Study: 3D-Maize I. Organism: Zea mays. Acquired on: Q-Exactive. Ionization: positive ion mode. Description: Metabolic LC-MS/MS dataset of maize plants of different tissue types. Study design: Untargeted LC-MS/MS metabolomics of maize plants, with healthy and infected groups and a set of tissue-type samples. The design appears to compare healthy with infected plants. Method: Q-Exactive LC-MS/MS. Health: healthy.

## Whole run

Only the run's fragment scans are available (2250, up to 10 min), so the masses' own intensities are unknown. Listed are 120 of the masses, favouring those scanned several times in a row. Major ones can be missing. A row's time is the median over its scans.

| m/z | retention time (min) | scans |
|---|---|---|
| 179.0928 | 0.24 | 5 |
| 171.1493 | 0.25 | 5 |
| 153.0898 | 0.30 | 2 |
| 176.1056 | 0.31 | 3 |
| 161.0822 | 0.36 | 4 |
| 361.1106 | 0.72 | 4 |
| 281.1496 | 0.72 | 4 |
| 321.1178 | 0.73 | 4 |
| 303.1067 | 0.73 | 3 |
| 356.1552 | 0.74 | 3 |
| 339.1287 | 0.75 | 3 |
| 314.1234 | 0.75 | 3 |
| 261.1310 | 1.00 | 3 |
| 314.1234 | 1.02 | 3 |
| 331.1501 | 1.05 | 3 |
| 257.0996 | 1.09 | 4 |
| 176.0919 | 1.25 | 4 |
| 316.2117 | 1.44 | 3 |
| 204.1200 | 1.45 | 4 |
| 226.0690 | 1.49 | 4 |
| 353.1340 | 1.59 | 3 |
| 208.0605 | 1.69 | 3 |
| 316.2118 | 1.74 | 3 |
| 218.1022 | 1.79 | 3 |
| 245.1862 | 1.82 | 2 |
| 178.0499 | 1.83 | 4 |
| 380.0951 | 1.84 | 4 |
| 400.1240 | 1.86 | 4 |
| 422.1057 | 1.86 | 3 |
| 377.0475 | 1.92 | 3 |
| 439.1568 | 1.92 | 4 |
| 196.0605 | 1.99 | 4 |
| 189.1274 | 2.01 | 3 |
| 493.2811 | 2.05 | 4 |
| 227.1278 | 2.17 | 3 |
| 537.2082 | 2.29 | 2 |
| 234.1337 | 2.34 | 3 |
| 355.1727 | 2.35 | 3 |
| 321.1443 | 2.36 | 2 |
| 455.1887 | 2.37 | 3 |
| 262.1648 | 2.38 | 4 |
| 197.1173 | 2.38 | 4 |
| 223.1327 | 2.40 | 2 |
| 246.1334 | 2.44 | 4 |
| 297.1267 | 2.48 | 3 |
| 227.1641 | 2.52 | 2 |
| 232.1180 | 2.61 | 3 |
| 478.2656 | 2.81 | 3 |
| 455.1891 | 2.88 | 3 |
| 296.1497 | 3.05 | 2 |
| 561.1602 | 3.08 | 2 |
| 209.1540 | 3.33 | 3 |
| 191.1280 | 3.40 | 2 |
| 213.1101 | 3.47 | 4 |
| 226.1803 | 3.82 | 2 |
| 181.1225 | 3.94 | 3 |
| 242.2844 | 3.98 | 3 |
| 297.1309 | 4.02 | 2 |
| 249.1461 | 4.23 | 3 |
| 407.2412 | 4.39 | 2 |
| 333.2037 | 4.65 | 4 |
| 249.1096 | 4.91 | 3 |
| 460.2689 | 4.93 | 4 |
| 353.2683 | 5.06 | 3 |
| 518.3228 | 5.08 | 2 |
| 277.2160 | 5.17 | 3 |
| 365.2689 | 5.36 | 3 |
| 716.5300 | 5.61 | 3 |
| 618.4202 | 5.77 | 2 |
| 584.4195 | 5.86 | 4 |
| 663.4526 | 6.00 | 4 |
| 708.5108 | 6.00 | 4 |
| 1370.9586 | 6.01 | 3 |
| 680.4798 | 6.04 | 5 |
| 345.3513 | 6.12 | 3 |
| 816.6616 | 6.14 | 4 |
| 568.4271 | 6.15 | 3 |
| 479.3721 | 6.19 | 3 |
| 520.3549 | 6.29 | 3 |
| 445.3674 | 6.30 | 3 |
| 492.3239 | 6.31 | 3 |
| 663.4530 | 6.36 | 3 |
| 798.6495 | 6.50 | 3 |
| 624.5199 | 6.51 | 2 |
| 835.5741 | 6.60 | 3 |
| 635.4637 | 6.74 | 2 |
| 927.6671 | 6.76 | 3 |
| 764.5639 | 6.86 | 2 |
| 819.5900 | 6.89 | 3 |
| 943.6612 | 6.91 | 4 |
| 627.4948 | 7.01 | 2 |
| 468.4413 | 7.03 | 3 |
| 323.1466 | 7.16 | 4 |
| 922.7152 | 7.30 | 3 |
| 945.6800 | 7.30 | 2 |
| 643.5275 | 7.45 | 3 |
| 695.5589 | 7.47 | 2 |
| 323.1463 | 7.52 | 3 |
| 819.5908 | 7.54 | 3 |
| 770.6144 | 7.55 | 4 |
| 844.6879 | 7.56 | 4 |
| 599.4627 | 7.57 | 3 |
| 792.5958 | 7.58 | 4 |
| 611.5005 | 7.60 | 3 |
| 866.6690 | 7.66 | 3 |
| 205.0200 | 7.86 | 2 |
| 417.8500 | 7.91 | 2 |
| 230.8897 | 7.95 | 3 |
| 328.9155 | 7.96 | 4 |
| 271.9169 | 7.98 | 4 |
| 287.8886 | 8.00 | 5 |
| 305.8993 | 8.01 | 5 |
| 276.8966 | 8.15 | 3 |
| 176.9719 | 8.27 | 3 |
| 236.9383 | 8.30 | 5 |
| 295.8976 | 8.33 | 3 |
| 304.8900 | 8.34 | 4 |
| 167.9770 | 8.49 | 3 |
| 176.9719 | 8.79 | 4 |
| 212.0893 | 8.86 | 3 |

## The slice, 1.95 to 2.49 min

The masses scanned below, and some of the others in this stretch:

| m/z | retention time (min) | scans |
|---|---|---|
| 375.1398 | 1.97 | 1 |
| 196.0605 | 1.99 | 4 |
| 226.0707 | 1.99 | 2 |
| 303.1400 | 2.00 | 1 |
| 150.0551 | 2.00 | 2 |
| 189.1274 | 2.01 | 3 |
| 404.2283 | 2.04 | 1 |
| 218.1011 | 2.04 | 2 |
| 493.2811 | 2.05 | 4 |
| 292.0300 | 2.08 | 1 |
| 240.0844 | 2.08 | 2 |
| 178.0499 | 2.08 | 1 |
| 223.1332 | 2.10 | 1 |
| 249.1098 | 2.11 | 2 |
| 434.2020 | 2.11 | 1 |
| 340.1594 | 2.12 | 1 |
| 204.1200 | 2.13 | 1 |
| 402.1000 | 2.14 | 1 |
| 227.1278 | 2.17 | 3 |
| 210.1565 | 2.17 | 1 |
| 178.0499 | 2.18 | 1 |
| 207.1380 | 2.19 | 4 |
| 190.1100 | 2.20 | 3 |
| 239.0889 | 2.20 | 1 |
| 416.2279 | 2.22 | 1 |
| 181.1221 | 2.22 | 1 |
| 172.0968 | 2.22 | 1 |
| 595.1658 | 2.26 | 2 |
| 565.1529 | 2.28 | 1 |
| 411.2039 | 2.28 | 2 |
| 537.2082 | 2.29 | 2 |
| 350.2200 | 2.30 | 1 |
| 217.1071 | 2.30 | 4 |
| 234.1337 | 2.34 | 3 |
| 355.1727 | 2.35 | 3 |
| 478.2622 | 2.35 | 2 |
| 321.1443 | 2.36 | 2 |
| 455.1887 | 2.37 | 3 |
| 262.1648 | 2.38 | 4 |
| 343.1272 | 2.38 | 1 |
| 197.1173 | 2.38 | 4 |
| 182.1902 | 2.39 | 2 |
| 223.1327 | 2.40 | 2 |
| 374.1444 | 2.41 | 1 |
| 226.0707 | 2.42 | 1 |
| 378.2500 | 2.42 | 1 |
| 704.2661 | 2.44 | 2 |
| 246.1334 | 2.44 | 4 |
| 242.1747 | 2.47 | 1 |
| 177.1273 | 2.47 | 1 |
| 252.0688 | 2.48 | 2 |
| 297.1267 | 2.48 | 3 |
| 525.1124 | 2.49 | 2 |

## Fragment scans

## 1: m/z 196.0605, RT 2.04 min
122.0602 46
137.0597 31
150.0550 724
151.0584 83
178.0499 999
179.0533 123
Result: Composition C9H10NO4+; not identified further. (p = 1.00).
Fragment ions:
- 122.0602: C7H8NO+ (loss of C2H2O3)
- 150.0550: C8H8NO2+ (loss of CH2O2)
- 178.0499: C9H8NO3+ (loss of H2O)

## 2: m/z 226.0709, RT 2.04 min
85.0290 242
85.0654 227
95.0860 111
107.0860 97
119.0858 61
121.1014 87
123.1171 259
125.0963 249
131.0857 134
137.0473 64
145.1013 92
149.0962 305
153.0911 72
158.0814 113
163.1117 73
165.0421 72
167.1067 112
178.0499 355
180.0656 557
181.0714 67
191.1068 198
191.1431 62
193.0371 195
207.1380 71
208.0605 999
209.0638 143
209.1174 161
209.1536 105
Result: Ion C10H12NO5+, likely [M+H]+ of C10H11NO5; structure open. (p = 0.98).
Candidates for C10H11NO5 [M+H]+, with the chance of each:
- HM2BOA, COc1ccc2c(c1OC)OC(O)C(=O)N2, p=35%
- COc1c(CO)ccc2c1OC(O)C(=O)N2, p=6%
- 7-amino-3-hydroxy-4,6-dimethoxy-3H-2-benzofuran-1-one, COc1cc(OC)c2c(c1N)C(=O)OC2O, p=5%
- other, p=54%
Fragment ions:
- 85.0290: C4H5O2+ (loss of C6H7NO3)
- 85.0654: C5H9O+ (loss of C5H3NO4)
- 95.0860: C7H11+ (loss of C3HNO5)
- 107.0860: C8H11+ (loss of C2HNO5)
- 119.0858: C9H11+ (loss of CHNO5)
- 178.0499: C9H8NO3+ (loss of CH4O2)
- 180.0656: C9H10NO3+ (loss of CH2O2)
- 193.0371: C9H7NO4+•
- 208.0605: C10H10NO4+ (loss of H2O)

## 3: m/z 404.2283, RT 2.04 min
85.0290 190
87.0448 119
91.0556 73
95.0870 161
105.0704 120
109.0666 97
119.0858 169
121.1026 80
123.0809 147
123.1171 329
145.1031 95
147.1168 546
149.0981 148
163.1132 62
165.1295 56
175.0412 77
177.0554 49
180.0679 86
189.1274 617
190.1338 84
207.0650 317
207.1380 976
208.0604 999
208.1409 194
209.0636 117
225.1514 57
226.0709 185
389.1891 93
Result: Composition C19H34NO8+; not identified further. (p = 0.98).
Fragment ions:
- 85.0290: C4H5O2+
- 87.0448: C4H7O2+
- 105.0704: C8H9+
- 119.0858: C9H11+
- 123.0809: C8H11O+
- 147.1168: C11H15+
- 177.0554: C10H9O3+
- 189.1274: C13H17O+
- 207.0650: C11H11O4+
- 207.1380: C13H19O2+ (loss of C6H15NO6)
- 208.0604: C10H10NO4+

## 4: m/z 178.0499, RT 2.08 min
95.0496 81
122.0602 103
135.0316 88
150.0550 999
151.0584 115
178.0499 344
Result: Composition C9H8NO3+; not identified further. (p = 1.00).
Fragment ions:
- 95.0496: C6H7O+ (loss of C3HNO2)
- 122.0602: C7H8NO+ (loss of C2O2)
- 150.0550: C8H8NO2+ (loss of CO)
- 178.0499: C9H8NO3+ precursor

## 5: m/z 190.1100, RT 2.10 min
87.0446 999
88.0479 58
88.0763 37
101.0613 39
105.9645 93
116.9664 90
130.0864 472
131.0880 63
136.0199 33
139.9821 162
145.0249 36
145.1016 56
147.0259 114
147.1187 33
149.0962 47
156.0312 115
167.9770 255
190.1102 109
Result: Composition C8H16NO4+; not identified further. (p = 0.91).
Fragment ions:
- 87.0446: C4H7O2+ (loss of C4H9NO2)
- 130.0864: C6H12NO2+ (loss of C2H4O2)
- 190.1102: C8H16NO4+ precursor

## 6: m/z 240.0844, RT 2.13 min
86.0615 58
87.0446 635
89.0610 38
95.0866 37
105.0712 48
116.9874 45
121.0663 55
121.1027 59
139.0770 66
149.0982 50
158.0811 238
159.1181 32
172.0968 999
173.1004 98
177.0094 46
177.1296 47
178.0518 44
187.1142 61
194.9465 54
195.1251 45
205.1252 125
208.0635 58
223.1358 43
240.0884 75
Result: Ion C9H15NNaO5+, likely [M+Na]+ of C9H15NO5; structure open. Another ion of the same compound would help confirm this. (p = 0.92).
Fragment ions:
- 87.0446: C4H7O2+ (loss of C5H8NNaO3)
- 158.0811: C7H12NO3+ (loss of C2H3NaO2)
- 172.0968: C8H14NO3+ (loss of CHNaO2)

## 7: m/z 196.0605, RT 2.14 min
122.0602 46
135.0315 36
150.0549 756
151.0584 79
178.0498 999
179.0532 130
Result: Composition C9H10NO4+; not identified further. (p = 1.00).
Fragment ions:
- 122.0602: C7H8NO+ (loss of C2H2O3)
- 150.0549: C8H8NO2+ (loss of CH2O2)
- 178.0498: C9H8NO3+ (loss of H2O)

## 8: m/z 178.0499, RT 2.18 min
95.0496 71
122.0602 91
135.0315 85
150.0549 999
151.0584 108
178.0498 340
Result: Composition C9H8NO3+; not identified further. (p = 1.00).
Fragment ions:
- 95.0496: C6H7O+ (loss of C3HNO2)
- 122.0602: C7H8NO+ (loss of C2O2)
- 150.0549: C8H8NO2+ (loss of CO)
- 178.0498: C9H8NO3+ precursor

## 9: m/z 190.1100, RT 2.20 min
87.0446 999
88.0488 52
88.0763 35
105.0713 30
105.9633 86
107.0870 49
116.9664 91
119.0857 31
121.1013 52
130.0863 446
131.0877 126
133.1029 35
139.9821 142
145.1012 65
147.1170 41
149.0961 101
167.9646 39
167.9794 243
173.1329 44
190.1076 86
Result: Composition C8H16NO4+; not identified further. (p = 0.91).
Fragment ions:
- 87.0446: C4H7O2+ (loss of C4H9NO2)
- 130.0863: C6H12NO2+ (loss of C2H4O2)
- 190.1076: C8H16NO4+ precursor

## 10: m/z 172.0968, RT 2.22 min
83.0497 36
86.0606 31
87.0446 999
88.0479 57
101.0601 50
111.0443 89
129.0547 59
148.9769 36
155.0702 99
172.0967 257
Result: Composition C8H14NO3+; not identified further. (p = 0.99).
Fragment ions:
- 87.0446: C4H7O2+ (loss of C4H7NO)
- 101.0601: C5H9O2+ (loss of C3H5NO)
- 111.0443: C6H7O2+ (loss of C2H7NO)
- 129.0547: C6H9O3+ (loss of C2H5N)
- 155.0702: C8H11O3+ (loss of NH3)
- 172.0967: C8H14NO3+ precursor

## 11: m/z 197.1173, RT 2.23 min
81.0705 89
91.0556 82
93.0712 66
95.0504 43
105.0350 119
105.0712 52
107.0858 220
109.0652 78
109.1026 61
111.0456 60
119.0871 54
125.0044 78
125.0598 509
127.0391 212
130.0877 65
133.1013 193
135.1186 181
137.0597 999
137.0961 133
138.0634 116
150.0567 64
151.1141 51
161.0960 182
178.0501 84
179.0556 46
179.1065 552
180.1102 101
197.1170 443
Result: Composition C11H17O3+; not identified further. (p = 1.00).
Fragment ions:
- 81.0705: C6H9+ (loss of C5H8O3)
- 107.0858: C8H11+ (loss of C3H6O3)
- 109.0652: C7H9O+ (loss of C4H8O2)
- 125.0598: C7H9O2+ (loss of C4H8O)
- 127.0391: C6H7O3+ (loss of C5H10)
- 133.1013: C10H13+ (loss of CH2O2 + H2O)
- 137.0597: C8H9O2+ (loss of C3H8O)
- 137.0961: C9H13O+ (loss of C2H4O2)
- 161.0960: C11H13O+ (loss of 2 H2O)
- 179.1065: C11H15O2+ (loss of H2O)
- 197.1170: C11H17O3+ precursor

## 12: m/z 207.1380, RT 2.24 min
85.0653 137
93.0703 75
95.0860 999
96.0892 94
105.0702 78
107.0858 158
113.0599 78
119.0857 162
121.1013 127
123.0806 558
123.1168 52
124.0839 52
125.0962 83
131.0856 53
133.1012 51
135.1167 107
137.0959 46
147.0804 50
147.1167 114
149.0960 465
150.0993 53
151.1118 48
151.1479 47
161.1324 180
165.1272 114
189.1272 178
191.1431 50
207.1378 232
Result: Composition C13H19O2+; not identified further. (p = 1.00).
Candidates for C13H18O2 [M+H]+, with the chance of each:
- 4-Oxo-b-ionone, CC(=O)C=CC1=C(C)C(=O)CCC1(C)C, p=8%
- 3,5,5-trimethyl-4-[(E)-3-oxobut-1-enyl]cyclohex-2-en-1-one, CC(=O)C=CC1C(C)=CC(=O)CC1(C)C, p=5%
- other, p=87%
Fragment ions:
- 85.0653: C5H9O+ (loss of C8H10O)
- 93.0703: C7H9+ (loss of C6H10O2)
- 95.0860: C7H11+ (loss of C6H8O2)
- 105.0702: C8H9+ (loss of C5H10O2)
- 107.0858: C8H11+ (loss of C5H8O2)
- 113.0599: C6H9O2+ (loss of C7H10)
- 119.0857: C9H11+ (loss of C4H8O2)
- 121.1013: C9H13+ (loss of C4H6O2)
- 123.0806: C8H11O+ (loss of C5H8O)
- 125.0962: C8H13O+ (loss of C5H6O)
- 131.0856: C10H11+ (loss of C3H8O2)
- 133.1012: C10H13+ (loss of C3H6O2)
- 135.1167: C10H15+ (loss of C3H4O2)
- 137.0959: C9H13O+ (loss of C4H6O)
- 147.0804: C10H11O+ (loss of C3H8O)
- 147.1167: C11H15+ (loss of C2H4O2)
- 149.0960: C10H13O+ (loss of C3H6O)
- 151.1118: C10H15O+ (loss of C3H4O)
- 151.1479: C11H19+ (loss of C2O2)
- 161.1324: C12H17+ (loss of CH2O2)
- 165.1272: C11H17O+ (loss of C2H2O)
- 189.1272: C13H17O+ (loss of H2O)
- 207.1378: C13H19O2+ precursor

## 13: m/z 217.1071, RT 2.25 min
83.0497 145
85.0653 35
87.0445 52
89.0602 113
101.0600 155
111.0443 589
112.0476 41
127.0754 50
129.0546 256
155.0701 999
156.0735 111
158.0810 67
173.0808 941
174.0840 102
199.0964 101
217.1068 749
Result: Composition C10H17O5+; not identified further. (p = 0.99).
Fragment ions:
- 83.0497: C5H7O+ (loss of C5H10O4)
- 87.0445: C4H7O2+ (loss of C6H10O3)
- 89.0602: C4H9O2+ (loss of C6H8O3)
- 101.0600: C5H9O2+ (loss of C5H8O3)
- 111.0443: C6H7O2+ (loss of C4H10O3)
- 127.0754: C7H11O2+ (loss of C3H6O3)
- 129.0546: C6H9O3+ (loss of C4H8O2)
- 155.0701: C8H11O3+ (loss of C2H6O2)
- 173.0808: C8H13O4+ (loss of C2H4O)
- 199.0964: C10H15O4+ (loss of H2O)
- 217.1068: C10H17O5+ precursor

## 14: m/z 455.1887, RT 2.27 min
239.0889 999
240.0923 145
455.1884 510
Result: Composition C20H32NaO10+; not identified further. Another ion of the same compound would help confirm this. (p = 0.93).
Fragment ions:
- 239.0889: C10H16NaO5+
- 455.1884: C20H32NaO10+ precursor

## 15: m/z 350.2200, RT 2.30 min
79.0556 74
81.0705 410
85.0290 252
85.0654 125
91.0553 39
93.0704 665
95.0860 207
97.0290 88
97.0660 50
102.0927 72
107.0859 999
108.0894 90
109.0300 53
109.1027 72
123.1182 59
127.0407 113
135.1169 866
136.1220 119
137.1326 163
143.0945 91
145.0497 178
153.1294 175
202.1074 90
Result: Low-mass fragments fit 137.1326 C10H17+, 135.1169 C10H15+, 107.0859 C8H11+, 97.0290 C5H5O2+, 95.0860 C7H11+, 93.0704 C7H9+, 85.0654 C5H9O+, 85.0290 C4H5O2+, 81.0705 C6H9+. Formula: undetermined. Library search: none.

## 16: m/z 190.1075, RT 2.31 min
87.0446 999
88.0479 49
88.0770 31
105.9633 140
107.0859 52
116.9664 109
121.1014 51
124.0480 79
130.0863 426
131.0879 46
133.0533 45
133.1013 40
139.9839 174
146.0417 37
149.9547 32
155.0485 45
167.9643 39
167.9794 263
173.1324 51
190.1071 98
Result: Composition C8H16NO4+; not identified further. (p = 1.00). Likely class: Carboxylic acids and derivatives.
Fragment ions:
- 87.0446: C4H7O2+ (loss of C4H9NO2)
- 130.0863: C6H12NO2+ (loss of C2H4O2)
- 190.1071: C8H16NO4+ precursor

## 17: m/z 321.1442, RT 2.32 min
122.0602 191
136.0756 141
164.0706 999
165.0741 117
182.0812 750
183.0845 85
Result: Composition C16H21N2O5+; not identified further. (p = 0.98).
Fragment ions:
- 122.0602: C7H8NO+ (loss of C9H13NO4)
- 136.0756: C8H10NO+ (loss of C8H11NO4)
- 164.0706: C9H10NO2+ (loss of C7H11NO3)
- 182.0812: C9H12NO3+ (loss of C7H9NO2)

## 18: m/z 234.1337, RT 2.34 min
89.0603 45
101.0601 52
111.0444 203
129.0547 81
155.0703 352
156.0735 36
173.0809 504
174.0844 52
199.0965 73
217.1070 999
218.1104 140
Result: Composition C10H20NO5+; not identified further. (p = 1.00).
Fragment ions:
- 89.0603: C4H9O2+ (loss of C6H11NO3)
- 101.0601: C5H9O2+ (loss of C5H11NO3)
- 111.0444: C6H7O2+
- 129.0547: C6H9O3+ (loss of C4H11NO2)
- 155.0703: C8H11O3+
- 173.0809: C8H13O4+ (loss of C2H7NO)
- 199.0965: C10H15O4+ (loss of H2O + NH3)
- 217.1070: C10H17O5+ (loss of NH3)

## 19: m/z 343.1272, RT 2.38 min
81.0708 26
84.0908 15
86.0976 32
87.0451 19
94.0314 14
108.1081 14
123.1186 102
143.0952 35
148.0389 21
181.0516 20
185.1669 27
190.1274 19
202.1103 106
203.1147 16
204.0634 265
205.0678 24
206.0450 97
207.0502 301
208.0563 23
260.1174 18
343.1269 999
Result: Composition C16H20N2NaO5+; not identified further. Another ion of the same compound would help confirm this. (p = 0.95).
Fragment ions:
- 81.0708: C6H9+
- 86.0976: C5H12N+
- 87.0451: C4H7O2+
- 148.0389: C8H6NO2+ (loss of C8H14NNaO3)
- 202.1103: C12H14N2O+•
- 204.0634: C9H11NNaO3+ (loss of C7H9NO2)
- 206.0450: C10H8NO4+ (loss of C6H12NNaO)
- 207.0502: C8H10NNaO4+•
- 343.1269: C16H20N2NaO5+ precursor

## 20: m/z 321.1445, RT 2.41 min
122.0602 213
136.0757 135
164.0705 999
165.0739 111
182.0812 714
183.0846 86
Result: Composition C16H21N2O5+; not identified further. (p = 0.98).
Fragment ions:
- 122.0602: C7H8NO+ (loss of C9H13NO4)
- 136.0757: C8H10NO+ (loss of C8H11NO4)
- 164.0705: C9H10NO2+ (loss of C7H11NO3)
- 182.0812: C9H12NO3+ (loss of C7H9NO2)

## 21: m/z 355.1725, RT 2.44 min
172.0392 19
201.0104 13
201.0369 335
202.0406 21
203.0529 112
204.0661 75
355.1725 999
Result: Ion C16H28NaO7+, likely [M+Na]+ of C16H28O7; structure open. (p = 0.98).
Fragment ions:
- 201.0369: C6H10NaO6+ (loss of C10H18O)
- 203.0529: C6H12NaO6+ (loss of C10H16O)
- 355.1725: C16H28NaO7+ precursor

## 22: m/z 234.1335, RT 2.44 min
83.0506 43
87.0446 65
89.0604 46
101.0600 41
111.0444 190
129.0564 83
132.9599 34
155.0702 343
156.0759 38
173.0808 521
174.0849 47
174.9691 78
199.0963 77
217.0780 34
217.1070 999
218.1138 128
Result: Composition C10H20NO5+; not identified further. (p = 1.00).
Fragment ions:
- 87.0446: C4H7O2+ (loss of C6H13NO3)
- 89.0604: C4H9O2+ (loss of C6H11NO3)
- 101.0600: C5H9O2+ (loss of C5H11NO3)
- 111.0444: C6H7O2+
- 155.0702: C8H11O3+
- 173.0808: C8H13O4+ (loss of C2H7NO)
- 199.0963: C10H15O4+ (loss of H2O + NH3)
- 217.1070: C10H17O5+ (loss of NH3)

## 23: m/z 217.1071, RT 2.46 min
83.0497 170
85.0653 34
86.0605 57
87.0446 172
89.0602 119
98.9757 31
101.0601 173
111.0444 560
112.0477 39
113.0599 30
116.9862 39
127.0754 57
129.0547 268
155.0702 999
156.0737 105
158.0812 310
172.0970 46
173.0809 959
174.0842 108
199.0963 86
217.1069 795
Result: Composition C10H17O5+; not identified further. (p = 0.99).
Fragment ions:
- 83.0497: C5H7O+ (loss of C5H10O4)
- 87.0446: C4H7O2+ (loss of C6H10O3)
- 89.0602: C4H9O2+ (loss of C6H8O3)
- 101.0601: C5H9O2+ (loss of C5H8O3)
- 111.0444: C6H7O2+ (loss of C4H10O3)
- 127.0754: C7H11O2+ (loss of C3H6O3)
- 129.0547: C6H9O3+ (loss of C4H8O2)
- 155.0702: C8H11O3+ (loss of C2H6O2)
- 173.0809: C8H13O4+ (loss of C2H4O)
- 199.0963: C10H15O4+ (loss of H2O)
- 217.1069: C10H17O5+ precursor

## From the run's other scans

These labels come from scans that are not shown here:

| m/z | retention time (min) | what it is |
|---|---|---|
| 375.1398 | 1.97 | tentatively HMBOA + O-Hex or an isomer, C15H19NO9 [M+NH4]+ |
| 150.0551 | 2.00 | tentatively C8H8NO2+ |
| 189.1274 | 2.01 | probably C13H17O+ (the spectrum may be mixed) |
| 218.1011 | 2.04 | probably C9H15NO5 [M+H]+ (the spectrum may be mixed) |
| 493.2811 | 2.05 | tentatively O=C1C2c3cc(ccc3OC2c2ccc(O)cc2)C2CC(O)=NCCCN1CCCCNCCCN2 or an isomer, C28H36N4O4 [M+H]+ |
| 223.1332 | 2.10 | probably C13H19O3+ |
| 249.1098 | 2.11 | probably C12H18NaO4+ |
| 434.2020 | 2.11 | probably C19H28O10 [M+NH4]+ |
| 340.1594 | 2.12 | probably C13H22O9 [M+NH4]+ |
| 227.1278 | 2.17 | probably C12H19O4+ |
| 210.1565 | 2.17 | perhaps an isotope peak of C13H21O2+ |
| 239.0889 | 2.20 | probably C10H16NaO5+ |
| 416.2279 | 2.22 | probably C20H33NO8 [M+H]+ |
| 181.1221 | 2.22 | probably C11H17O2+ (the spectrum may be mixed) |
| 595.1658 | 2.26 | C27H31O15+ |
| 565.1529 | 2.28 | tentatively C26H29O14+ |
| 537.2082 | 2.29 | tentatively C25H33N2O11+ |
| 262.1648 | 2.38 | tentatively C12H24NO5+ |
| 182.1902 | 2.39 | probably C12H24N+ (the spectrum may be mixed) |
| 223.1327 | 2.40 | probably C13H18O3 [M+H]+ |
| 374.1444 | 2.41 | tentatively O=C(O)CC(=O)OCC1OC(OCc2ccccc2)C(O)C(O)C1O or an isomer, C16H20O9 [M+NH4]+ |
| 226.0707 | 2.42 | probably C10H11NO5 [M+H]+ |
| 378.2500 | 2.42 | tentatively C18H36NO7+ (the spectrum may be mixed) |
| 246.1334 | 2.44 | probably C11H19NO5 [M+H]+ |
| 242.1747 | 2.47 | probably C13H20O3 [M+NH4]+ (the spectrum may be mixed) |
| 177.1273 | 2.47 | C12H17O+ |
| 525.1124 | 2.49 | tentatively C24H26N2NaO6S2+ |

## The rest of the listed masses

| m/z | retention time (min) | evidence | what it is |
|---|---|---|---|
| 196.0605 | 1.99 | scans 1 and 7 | C9H10NO4+ |
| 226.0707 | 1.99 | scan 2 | probably C10H11NO5 [M+H]+ |
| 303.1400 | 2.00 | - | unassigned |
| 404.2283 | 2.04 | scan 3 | C19H34NO8+ |
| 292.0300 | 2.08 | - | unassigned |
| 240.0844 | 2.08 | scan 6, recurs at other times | probably C9H15NO5 [M+Na]+ (perhaps background, or a peak's tail) |
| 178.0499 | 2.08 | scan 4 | C9H8NO3+ |
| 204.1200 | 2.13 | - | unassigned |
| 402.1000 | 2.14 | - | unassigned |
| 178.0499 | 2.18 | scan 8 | C9H8NO3+ |
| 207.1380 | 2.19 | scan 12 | C13H19O2+ |
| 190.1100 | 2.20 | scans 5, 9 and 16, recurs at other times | C8H16NO4+ (perhaps background, or a peak's tail) |
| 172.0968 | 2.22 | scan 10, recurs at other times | C8H14NO3+ (perhaps background, or a peak's tail) |
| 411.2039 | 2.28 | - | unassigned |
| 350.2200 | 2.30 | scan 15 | unassigned |
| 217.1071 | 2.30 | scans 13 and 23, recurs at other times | C10H17O5+ (perhaps background, or a peak's tail) |
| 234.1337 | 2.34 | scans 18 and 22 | C10H20NO5+ |
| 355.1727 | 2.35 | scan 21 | probably C16H28O7 [M+Na]+ |
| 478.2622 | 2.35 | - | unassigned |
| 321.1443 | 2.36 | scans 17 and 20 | C16H21N2O5+ |
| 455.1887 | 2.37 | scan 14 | probably C20H32NaO10+ |
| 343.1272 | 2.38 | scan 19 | probably C16H20N2NaO5+ |
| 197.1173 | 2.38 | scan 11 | C11H17O3+ |
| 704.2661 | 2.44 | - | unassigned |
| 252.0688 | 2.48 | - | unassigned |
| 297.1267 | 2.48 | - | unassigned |